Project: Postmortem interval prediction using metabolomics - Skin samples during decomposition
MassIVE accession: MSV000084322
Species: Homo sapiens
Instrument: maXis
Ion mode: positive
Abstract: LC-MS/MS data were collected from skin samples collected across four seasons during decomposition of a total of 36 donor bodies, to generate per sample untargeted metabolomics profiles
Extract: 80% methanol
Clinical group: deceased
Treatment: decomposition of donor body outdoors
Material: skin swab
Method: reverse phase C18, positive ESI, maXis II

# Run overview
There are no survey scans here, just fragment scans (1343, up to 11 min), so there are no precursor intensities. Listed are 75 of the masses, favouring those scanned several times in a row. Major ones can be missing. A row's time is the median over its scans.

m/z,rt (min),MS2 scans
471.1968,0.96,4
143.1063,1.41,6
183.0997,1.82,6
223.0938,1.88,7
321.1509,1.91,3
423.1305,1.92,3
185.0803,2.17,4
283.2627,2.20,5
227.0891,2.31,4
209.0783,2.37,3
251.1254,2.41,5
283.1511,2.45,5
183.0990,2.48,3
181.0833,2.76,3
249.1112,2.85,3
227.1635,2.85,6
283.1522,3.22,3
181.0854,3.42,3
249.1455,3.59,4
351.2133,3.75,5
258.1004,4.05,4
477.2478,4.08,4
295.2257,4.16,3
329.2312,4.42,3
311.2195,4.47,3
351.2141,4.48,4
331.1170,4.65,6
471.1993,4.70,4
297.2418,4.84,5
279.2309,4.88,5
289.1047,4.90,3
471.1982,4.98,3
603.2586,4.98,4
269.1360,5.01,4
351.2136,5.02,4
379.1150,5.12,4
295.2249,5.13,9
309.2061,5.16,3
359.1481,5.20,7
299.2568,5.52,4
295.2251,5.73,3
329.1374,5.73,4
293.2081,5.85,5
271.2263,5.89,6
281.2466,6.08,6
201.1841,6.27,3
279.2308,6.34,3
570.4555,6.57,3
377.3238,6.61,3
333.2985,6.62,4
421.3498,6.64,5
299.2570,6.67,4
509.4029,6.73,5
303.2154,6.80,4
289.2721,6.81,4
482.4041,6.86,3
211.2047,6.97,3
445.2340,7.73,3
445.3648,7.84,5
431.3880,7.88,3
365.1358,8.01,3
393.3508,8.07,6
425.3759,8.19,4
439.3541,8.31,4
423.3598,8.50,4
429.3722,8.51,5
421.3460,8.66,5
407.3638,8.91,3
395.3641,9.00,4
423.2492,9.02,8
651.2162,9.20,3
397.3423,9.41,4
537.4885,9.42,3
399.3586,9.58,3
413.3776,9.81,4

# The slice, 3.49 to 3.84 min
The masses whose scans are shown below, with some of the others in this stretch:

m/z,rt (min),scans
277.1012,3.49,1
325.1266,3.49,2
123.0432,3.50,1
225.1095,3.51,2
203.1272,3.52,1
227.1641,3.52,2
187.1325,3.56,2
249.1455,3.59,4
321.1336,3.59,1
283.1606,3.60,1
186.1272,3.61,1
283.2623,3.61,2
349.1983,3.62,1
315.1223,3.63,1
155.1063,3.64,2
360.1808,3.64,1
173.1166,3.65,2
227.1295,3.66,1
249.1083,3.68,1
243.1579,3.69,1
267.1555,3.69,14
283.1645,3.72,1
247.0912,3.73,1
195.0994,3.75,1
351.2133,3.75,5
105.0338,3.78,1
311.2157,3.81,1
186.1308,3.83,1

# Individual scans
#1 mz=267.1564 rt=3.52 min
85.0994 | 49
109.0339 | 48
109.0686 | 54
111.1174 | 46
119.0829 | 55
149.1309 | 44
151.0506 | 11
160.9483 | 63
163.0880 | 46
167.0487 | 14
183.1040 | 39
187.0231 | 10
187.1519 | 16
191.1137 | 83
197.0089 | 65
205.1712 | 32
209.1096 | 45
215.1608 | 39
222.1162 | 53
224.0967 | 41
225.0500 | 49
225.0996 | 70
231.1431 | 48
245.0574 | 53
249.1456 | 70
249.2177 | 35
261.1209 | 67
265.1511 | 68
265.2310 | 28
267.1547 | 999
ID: Losses from the precursor: H2O to 249.1456. By mass alone: 111.1174 C8H15+, 85.0994 C6H13+. No formula scored well. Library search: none.

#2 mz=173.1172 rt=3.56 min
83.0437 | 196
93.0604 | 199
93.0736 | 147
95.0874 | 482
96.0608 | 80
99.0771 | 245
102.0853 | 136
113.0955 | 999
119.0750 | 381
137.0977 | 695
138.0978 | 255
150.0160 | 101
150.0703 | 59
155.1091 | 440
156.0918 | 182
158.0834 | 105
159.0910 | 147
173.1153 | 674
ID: Ion formula probably C9H17O3+.

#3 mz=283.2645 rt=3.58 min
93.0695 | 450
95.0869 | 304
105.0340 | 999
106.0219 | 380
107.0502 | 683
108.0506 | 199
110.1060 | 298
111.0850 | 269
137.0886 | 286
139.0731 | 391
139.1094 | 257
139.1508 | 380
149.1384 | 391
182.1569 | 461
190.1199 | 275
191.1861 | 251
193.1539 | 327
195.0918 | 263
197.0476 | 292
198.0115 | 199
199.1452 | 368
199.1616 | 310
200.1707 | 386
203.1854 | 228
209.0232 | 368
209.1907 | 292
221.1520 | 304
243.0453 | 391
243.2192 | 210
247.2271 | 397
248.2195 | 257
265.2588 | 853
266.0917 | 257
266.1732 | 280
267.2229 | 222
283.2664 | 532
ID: Ion formula probably C18H35O2+. A better scan would help confirm this. Some main peaks are unassigned, so the spectrum may be mixed.

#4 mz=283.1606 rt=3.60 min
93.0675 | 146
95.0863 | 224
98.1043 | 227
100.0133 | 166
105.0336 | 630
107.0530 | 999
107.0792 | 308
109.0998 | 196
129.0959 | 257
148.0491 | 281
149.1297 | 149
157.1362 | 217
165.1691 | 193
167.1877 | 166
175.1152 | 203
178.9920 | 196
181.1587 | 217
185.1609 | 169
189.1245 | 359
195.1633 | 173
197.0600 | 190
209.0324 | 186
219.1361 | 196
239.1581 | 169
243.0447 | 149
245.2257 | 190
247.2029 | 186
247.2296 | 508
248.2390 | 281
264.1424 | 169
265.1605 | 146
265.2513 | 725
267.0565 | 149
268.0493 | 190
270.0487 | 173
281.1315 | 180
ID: By mass alone: 95.0863 C7H11+. No formula scored well. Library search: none.

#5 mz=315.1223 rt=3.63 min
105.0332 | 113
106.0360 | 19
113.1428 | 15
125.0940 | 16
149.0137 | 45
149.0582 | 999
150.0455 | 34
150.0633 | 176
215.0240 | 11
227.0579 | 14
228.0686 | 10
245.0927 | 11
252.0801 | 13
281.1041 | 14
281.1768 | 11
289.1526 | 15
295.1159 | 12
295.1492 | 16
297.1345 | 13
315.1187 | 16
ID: [M+H]+ of C18H18O5, probably Diethylene glycol dibenzoate, O=C(OCCOCCOC(=O)c1ccccc1)c1ccccc1. A better scan would help confirm this. Confidence 0.87.
Candidates for C18H18O5 [M+H]+, with the chance of each:
  Diethylene glycol dibenzoate, O=C(OCCOCCOC(=O)c1ccccc1)c1ccccc1 87%
  something else 13%
Peak assignments:
  149.0582: C9H9O2+
  105.0332: C7H5O+ benzoyl

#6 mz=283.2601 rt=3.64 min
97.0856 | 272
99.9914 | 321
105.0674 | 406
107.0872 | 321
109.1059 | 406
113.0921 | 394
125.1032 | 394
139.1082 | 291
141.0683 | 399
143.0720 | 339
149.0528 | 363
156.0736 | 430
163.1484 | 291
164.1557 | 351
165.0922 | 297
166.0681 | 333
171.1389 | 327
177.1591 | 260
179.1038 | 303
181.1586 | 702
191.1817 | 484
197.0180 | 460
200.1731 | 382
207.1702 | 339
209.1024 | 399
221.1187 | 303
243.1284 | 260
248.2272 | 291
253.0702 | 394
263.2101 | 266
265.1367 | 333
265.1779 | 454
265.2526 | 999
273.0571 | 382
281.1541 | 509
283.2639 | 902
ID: Ion formula probably C18H35O2+. A better scan would help confirm this. Some main peaks are unassigned, so the spectrum may be mixed.

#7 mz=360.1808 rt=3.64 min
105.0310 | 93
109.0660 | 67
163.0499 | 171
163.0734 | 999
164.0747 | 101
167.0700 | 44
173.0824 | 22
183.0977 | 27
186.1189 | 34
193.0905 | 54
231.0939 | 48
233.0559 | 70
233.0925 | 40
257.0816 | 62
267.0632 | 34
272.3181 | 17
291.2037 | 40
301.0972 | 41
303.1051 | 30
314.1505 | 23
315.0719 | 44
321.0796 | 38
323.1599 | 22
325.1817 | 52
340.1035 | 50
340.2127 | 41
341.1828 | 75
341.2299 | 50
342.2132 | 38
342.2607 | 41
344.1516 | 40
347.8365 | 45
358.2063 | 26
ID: Ion formula probably C20H26NO5+. A better scan would help confirm this. Some main peaks are unassigned, so the spectrum may be mixed.

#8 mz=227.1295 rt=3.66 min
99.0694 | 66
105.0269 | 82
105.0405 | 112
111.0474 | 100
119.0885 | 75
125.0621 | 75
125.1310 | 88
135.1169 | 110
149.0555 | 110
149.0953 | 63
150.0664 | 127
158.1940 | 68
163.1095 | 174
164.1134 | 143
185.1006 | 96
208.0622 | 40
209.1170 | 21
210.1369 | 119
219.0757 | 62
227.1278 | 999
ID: Ion formula probably C12H19O4+. A better scan would help confirm this.

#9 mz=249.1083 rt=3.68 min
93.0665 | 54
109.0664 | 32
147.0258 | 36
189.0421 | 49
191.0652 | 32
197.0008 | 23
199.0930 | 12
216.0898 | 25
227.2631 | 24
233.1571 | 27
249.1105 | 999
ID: Ion formula probably C12H18NaO4+. This ion alone may not settle the call.

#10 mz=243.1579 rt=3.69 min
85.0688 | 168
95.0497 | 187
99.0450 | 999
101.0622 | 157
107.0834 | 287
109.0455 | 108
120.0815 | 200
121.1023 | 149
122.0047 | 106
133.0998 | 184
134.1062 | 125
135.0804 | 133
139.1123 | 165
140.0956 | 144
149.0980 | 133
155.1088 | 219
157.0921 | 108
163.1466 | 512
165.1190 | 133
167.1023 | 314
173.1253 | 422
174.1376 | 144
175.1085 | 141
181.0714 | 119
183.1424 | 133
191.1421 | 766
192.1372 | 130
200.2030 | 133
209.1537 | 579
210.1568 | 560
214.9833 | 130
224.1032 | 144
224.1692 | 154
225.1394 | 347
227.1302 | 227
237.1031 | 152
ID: By mass alone: 121.1023 C9H13+, 120.0815 C8H10N+. Commonly read as 120.0815 (phenylalanine immonium), though other structures fit. Candidate ion formulas, none certain: C13H23O4+, score 0.40. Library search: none.

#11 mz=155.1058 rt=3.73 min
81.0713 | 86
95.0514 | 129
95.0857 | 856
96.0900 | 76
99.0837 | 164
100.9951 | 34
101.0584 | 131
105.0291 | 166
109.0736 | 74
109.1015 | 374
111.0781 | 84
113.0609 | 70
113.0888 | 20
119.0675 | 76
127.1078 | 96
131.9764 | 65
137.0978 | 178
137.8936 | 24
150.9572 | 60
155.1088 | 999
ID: Losses from the precursor: CH2O2 to 109.1015, C2H4O2 to 95.0857. Candidate ion formulas, none certain: C9H15O2+, score 0.88. Under C9H15O2+: peaks explained: 137.0978 C9H13O+, 113.0609 C6H9O2+, 109.1015 C8H13+, 101.0584 C5H9O2+, 95.0857 C7H11+, 81.0713 C6H9+. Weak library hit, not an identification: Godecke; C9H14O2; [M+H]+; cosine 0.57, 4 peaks.

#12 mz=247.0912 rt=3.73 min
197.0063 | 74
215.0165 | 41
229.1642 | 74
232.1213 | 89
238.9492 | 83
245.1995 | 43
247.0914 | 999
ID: Ion formula probably C12H16NaO4+. This ion alone may not settle the call.

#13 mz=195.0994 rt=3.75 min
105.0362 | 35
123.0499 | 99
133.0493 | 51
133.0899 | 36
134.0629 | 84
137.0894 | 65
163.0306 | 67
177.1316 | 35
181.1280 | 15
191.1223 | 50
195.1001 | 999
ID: Ion formula probably C11H15O3+. A better scan would help confirm this.

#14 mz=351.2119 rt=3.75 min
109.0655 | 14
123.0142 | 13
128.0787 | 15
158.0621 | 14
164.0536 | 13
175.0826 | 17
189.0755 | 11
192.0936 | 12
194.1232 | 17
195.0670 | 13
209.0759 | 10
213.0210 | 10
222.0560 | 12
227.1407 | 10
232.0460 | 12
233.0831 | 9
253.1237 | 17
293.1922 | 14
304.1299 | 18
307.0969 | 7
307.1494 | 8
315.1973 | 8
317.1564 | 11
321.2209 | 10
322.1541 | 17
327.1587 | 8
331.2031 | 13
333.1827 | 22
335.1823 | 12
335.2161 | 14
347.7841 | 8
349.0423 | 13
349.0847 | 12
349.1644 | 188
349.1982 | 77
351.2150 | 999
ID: Ion formula probably C18H32NaO5+. A better scan would help confirm this.

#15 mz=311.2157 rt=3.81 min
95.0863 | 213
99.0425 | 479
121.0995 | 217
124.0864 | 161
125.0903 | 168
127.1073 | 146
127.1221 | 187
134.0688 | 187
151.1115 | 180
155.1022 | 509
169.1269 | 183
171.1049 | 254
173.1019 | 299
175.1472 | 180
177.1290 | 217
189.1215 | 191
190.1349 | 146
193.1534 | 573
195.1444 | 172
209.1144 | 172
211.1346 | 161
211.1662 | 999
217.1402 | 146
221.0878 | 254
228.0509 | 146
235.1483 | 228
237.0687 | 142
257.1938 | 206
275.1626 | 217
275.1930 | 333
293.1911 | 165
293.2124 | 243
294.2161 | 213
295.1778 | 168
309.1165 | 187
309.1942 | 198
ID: By mass alone: 127.1221 C7H15N2+, 95.0863 C7H11+. No formula scored well. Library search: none.

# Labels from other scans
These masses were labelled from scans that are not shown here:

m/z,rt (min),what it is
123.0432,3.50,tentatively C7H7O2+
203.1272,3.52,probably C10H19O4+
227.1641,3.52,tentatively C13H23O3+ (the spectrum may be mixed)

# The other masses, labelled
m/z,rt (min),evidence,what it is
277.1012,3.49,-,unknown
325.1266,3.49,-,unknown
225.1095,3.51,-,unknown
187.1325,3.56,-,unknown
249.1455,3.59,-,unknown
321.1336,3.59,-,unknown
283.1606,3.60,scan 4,unknown
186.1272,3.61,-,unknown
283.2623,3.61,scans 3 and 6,tentatively C18H35O2+ (the spectrum may be mixed)
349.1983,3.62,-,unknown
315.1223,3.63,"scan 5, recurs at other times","likely Diethylene glycol dibenzoate, C18H18O5 [M+H]+, usually a lab contaminant (perhaps background, or a peak's tail)"
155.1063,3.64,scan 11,unknown
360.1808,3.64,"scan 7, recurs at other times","tentatively C20H26NO5+ (the spectrum may be mixed) (perhaps background, or a peak's tail)"
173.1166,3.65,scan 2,tentatively C9H17O3+
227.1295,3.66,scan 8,tentatively C12H19O4+
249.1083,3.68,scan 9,tentatively C12H18NaO4+
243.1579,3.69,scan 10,unknown
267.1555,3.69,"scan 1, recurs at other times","unknown (perhaps background, or a peak's tail)"
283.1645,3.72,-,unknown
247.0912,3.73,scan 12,tentatively C12H16NaO4+
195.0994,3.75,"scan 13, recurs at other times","tentatively C11H15O3+ (perhaps background, or a peak's tail)"
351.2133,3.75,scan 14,tentatively C18H32NaO5+
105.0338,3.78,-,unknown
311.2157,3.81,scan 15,unknown
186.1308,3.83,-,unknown